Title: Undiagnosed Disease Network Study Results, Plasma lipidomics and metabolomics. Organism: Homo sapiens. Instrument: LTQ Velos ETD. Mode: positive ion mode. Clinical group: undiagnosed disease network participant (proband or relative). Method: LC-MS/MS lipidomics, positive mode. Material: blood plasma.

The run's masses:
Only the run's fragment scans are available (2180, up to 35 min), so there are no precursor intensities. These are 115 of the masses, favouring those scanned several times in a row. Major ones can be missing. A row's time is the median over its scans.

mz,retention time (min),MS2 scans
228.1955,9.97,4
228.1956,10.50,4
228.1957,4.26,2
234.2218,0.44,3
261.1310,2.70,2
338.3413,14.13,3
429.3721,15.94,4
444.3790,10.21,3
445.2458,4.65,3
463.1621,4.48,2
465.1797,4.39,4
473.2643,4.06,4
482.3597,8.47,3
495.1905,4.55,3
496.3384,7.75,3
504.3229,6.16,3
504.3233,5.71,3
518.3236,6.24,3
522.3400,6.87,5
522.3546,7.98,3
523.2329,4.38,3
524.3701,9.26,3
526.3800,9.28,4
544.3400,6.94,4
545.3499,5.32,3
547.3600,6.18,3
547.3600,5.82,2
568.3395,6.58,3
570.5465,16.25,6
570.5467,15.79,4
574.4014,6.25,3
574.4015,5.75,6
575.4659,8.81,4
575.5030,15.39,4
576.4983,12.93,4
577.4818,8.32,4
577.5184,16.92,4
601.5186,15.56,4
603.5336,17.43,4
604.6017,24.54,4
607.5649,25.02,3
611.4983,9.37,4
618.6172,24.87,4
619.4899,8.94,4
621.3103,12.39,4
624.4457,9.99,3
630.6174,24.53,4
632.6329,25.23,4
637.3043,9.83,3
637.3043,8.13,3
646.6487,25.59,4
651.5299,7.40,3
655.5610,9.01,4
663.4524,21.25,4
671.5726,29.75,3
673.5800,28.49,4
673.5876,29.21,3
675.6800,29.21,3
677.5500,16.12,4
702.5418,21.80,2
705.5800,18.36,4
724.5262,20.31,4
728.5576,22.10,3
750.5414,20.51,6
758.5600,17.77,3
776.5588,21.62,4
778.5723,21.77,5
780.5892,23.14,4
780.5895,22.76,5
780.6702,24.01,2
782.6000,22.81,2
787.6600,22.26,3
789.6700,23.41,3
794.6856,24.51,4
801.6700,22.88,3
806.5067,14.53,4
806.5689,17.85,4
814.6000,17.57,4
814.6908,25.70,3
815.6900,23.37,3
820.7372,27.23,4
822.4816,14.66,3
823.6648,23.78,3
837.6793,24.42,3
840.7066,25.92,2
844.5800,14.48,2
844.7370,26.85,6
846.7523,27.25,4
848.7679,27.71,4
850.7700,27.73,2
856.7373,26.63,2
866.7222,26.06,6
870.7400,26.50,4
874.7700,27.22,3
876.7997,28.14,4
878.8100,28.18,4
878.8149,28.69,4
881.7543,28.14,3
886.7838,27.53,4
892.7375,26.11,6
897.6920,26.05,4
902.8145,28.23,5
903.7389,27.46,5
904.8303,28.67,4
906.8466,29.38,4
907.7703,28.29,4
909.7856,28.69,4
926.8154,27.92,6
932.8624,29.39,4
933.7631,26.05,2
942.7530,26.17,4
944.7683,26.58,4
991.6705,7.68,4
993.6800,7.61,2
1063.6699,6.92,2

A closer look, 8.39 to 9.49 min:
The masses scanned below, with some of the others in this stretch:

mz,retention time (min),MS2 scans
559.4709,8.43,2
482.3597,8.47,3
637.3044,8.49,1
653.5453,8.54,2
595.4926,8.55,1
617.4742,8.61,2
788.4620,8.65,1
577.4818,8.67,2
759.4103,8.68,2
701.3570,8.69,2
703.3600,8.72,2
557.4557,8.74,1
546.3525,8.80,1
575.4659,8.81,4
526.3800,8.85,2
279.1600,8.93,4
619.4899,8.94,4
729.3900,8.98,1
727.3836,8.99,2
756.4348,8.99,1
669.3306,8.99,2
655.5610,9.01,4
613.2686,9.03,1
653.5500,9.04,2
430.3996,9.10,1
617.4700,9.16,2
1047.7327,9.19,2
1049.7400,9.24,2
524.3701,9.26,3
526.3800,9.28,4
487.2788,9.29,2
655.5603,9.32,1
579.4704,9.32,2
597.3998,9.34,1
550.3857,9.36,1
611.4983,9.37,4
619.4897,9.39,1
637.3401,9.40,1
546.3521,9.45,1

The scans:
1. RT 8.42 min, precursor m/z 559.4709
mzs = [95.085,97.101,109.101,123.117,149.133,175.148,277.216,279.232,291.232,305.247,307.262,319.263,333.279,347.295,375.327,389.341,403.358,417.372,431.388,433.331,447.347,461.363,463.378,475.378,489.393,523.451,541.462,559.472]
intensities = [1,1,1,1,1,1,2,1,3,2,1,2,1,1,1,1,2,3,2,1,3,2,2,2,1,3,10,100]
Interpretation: Composition C36H63O4+; not identified further. (p = 0.96). Class: Fatty Acyls.
Peak assignments: 559.472: C36H63O4+ precursor; 541.462: C36H61O3+ loss of H2O; 523.451: C36H59O2+ loss of 2 H2O; 489.393: C31H53O4+ loss of C5H10; 475.378: C30H51O4+ loss of C6H12; 463.378: C29H51O4+ loss of C7H12; 461.363: C29H49O4+ loss of C7H14; 447.347: C28H47O4+; 433.331: C27H45O4+; 431.388: C29H51O2+; 417.372: C28H49O2+; 403.358: C27H47O2+; 389.341: C26H45O2+; 375.327: C25H43O2+; 347.295: C23H39O2+; 333.279: C22H37O2+; 319.263: C21H35O2+; 307.262: C20H35O2+; 305.247: C20H33O2+; 291.232: C19H31O2+; 279.232: C18H31O2+; 277.216: C18H29O2+; 175.148: C13H19+; 149.133: C11H17+; 123.117: C9H15+; 109.101: C8H13+; 97.101: C7H13+; 95.085: C7H11+

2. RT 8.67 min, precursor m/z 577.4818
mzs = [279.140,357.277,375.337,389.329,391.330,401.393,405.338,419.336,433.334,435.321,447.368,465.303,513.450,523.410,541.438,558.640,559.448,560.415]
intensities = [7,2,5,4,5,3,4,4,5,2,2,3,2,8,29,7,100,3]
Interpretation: Composition C36H65O5+; not identified further. This scan alone may not settle the call. Some main peaks are unassigned, so the spectrum may be mixed.

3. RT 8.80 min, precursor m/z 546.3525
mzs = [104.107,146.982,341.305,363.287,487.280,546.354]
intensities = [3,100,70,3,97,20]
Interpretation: Likely the lipid LPC 18:0 (C26H54NO7P, [M+Na]+). (p = 0.74).
Peak assignments: 546.354: C26H54NNaO7P+ precursor; 487.280: C23H45NaO7P+ loss of C3H9N; 341.305: C21H41O3+; 146.982: C2H5NaO4P+

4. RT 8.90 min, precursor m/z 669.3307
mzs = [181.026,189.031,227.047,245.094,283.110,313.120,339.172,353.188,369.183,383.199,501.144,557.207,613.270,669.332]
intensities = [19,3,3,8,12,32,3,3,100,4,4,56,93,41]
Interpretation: Neutral losses: C4H8 to 613.270. Tentative formulas, best first: C34H55O9P2+, score 0.20. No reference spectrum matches.

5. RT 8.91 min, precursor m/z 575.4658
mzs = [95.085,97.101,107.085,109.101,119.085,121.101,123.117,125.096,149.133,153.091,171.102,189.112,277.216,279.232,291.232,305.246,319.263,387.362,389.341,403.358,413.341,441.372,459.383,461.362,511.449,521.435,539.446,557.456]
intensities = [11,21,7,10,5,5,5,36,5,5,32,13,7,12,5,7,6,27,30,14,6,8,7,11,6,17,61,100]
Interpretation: Composition C36H63O5+; not identified further. (p = 0.96).
Peak assignments: 557.456: C36H61O4+ loss of H2O; 539.446: C36H59O3+ loss of 2 H2O; 521.435: C36H57O2+ loss of 3 H2O; 511.449: C35H59O2+ loss of CH2O2 + H2O; 461.362: C29H49O4+; 459.383: C30H51O3+; 441.372: C30H49O2+; 413.341: C28H45O2+; 403.358: C27H47O2+; 389.341: C26H45O2+; 387.362: C27H47O+; 319.263: C21H35O2+; 291.232: C19H31O2+; 279.232: C18H31O2+; 277.216: C18H29O2+; 189.112: C9H17O4+; 171.102: C9H15O3+; 153.091: C9H13O2+; 149.133: C11H17+; 125.096: C8H13O+; 123.117: C9H15+; 121.101: C9H13+; 119.085: C9H11+; 109.101: C8H13+; 107.085: C8H11+; 97.101: C7H13+; 95.085: C7H11+

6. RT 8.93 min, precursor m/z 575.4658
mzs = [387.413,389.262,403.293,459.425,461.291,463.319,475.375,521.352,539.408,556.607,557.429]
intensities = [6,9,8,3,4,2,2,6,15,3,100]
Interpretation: Composition C36H63O5+; not identified further. This scan alone may not settle the call. Some main peaks are unassigned, so the spectrum may be mixed.

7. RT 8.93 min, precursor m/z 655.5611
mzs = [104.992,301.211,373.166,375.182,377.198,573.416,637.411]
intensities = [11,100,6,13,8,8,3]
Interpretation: Best ion formula, uncertain: C38H75N2O6+. This scan alone may not settle the call. (p = 0.73).
Peak assignments: 301.211: C15H29N2O4+

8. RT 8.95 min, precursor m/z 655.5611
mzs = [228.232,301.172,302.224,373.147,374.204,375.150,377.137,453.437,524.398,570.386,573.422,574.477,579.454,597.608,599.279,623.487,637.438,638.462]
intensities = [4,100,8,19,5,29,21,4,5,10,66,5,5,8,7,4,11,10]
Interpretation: Best ion formula, uncertain: C38H75N2O6+. This scan alone may not settle the call.

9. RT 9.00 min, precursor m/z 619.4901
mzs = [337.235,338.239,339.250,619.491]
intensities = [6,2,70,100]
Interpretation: Best ion formula, uncertain: C36H68NaO6+. This scan alone may not settle the call. (p = 0.82).
Peak assignments: 619.491: C36H68NaO6+ precursor; 339.250: C18H36NaO4+; 337.235: C18H34NaO4+

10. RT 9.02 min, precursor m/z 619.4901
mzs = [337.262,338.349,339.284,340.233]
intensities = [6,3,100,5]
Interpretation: Best ion formula, uncertain: C36H68NaO6+. This scan alone may not settle the call.

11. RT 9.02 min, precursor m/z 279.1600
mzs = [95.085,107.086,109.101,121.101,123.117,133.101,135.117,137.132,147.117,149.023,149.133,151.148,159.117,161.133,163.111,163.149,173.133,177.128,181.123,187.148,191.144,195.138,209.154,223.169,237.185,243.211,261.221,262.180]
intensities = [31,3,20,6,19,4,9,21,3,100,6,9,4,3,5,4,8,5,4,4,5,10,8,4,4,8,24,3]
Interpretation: Ion C16H23O4+, likely [M+H]+ of C16H22O4; structure open. (p = 0.97). Class: Benzene and substituted derivatives.
Peak assignments: 209.154: C13H21O2+ loss of C3H2O2; 195.138: C12H19O2+ loss of C4H4O2; 191.144: C13H19O+ loss of C3H4O3; 187.148: C14H19+ loss of C2H4O4; 177.128: C12H17O+; 173.133: C13H17+; 163.111: C11H15O+; 159.117: C12H15+; 151.148: C11H19+; 149.133: C11H17+; 149.023: C8H5O3+; 137.132: C10H17+; 135.117: C10H15+; 133.101: C10H13+; 123.117: C9H15+; 121.101: C9H13+; 109.101: C8H13+; 95.085: C7H11+

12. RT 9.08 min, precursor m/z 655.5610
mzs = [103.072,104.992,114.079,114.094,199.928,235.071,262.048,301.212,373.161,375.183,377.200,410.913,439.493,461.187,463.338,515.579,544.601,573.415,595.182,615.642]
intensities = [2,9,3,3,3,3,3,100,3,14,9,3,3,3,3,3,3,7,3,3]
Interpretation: Best ion formula, uncertain: C38H75N2O6+. This scan alone may not settle the call. (p = 0.73).
Peak assignments: 301.212: C15H29N2O4+

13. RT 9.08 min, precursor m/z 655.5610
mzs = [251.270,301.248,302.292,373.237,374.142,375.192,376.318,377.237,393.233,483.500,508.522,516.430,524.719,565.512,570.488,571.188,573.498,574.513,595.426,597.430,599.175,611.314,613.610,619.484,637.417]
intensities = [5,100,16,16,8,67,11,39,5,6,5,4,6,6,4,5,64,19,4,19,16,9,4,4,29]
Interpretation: Best ion formula, uncertain: C38H75N2O6+.

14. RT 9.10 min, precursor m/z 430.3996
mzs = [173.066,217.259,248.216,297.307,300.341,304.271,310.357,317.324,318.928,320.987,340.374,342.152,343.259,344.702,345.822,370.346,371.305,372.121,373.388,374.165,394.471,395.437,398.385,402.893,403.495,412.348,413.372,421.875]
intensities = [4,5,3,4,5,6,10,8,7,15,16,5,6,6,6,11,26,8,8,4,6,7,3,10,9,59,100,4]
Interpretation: Best ion formula, uncertain: C24H52N3O3+.

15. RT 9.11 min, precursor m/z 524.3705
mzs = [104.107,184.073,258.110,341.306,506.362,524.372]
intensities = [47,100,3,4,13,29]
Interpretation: lysophosphatidylcholine; LPC 18:0; C26H54NO7P; [M+H]+.
Peak assignments: 524.372: C26H55NO7P+ precursor; 506.362: C26H53NO6P+ loss of H2O; 184.073: C5H15NO4P+; 104.107: C5H14NO+

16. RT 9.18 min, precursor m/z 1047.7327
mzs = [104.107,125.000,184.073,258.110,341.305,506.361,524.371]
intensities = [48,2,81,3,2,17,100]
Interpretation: Comes out with scan 15, and the two masses fit one molecule, C26H54NO7P, as [M+H]+ there and [2M+H]+ here. So this ion is probably C52H109N2O14P2+.
Peak assignments: 506.361: C26H53NO6P+; 184.073: C5H15NO4P+; 104.107: C5H14NO+

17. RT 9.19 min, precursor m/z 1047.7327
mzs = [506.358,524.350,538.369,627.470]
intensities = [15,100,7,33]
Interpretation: Appears at about the same time as scan 15, and together they fit one molecule, C26H54NO7P, as [M+H]+ there and [2M+H]+ here. That would make the ion C52H109N2O14P2+.

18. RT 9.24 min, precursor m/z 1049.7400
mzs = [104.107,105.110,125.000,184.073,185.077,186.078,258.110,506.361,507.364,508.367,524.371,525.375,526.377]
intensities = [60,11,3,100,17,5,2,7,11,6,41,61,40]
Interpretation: Best ion formula, uncertain: C52H109N2O14P2+. The selected precursor is its M+2 isotope peak. (p = 0.89)

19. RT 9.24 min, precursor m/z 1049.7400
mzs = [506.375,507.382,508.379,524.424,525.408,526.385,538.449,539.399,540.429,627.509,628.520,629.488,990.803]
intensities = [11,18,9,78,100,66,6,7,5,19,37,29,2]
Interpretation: Best ion formula, uncertain: C52H109N2O14P2+. The selected precursor is its M+2 isotope peak.

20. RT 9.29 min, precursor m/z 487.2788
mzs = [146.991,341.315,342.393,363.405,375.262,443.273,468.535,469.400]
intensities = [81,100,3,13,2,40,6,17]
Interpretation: Best ion formula, uncertain: C23H45NaO7P+. This scan alone may not settle the call.

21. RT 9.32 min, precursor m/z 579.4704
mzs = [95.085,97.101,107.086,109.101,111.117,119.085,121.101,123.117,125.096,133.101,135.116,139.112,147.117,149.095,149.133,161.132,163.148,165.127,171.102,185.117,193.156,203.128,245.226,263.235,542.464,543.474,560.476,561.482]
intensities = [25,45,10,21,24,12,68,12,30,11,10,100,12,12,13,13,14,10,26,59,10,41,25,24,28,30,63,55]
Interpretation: Fragments with one fitting formula: 171.102 C9H15O3+, 165.127 C11H17O+, 163.148 C12H19+, 161.132 C12H17+, 149.133 C11H17+, 147.117 C11H15+, 139.112 C9H15O+, 135.116 C10H15+, 133.101 C10H13+, 125.096 C8H13O+, 123.117 C9H15+, 121.101 C9H13+, 111.117 C8H15+, 109.101 C8H13+, 107.086 C8H11+, 97.101 C7H13+, 95.085 C7H11+. Formula: undetermined. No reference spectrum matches.

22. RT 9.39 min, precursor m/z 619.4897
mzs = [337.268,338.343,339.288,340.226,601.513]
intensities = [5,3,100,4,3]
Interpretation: Best ion formula, uncertain: C36H68NaO6+. This scan alone may not settle the call. (p = 0.88).
Peak assignments: 339.288: C19H40NaO3+

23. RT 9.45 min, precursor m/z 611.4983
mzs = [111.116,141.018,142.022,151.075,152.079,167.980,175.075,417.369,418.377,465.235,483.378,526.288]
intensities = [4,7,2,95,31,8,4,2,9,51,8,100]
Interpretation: Fragments with one fitting formula: 151.075 C9H11O2+, 141.018 C6H5O4+. Formula: undetermined. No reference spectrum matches.

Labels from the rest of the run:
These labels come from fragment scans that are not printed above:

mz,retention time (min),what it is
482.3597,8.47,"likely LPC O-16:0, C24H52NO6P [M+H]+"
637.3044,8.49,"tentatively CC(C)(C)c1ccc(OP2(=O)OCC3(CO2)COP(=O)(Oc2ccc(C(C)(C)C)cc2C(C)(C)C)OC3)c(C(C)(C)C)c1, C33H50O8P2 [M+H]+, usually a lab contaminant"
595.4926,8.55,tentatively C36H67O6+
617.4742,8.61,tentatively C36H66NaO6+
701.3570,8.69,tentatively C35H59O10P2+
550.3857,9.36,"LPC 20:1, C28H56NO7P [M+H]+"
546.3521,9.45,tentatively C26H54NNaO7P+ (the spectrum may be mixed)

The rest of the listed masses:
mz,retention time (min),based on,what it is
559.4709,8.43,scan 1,C36H63O4+
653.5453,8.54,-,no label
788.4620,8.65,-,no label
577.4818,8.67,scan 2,probably C36H65O5+ (the spectrum may be mixed)
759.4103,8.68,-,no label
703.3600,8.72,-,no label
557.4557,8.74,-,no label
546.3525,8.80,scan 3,"likely LPC 18:0, C26H54NO7P [M+Na]+"
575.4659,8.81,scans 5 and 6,C36H63O5+
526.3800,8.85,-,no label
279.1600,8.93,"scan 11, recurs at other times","probably C16H22O4 [M+H]+ (perhaps background, or a peak's tail)"
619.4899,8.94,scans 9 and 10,tentatively C36H68NaO6+
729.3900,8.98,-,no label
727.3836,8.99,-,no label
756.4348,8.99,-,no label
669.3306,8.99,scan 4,no label
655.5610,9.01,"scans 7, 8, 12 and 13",tentatively C38H75N2O6+
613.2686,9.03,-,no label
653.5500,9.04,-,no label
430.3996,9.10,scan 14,tentatively C24H52N3O3+
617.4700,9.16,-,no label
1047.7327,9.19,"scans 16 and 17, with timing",probably [2M+H]+ of the molecule that gives 524.3701 (LPC 18:0)
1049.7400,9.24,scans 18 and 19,perhaps an isotope peak of C52H109N2O14P2+
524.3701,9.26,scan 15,"LPC 18:0, C26H54NO7P [M+H]+"
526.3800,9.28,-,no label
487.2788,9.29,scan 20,tentatively C23H45NaO7P+
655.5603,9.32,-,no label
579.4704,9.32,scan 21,no label
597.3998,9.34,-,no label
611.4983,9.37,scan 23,no label
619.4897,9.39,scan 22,tentatively C36H68NaO6+
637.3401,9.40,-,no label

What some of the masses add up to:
- At 9.26 min, 2 masses probably come from one molecule, LPC 18:0 (C26H54NO7P): 524.3701 [M+H]+ and 1047.7327 [2M+H]+.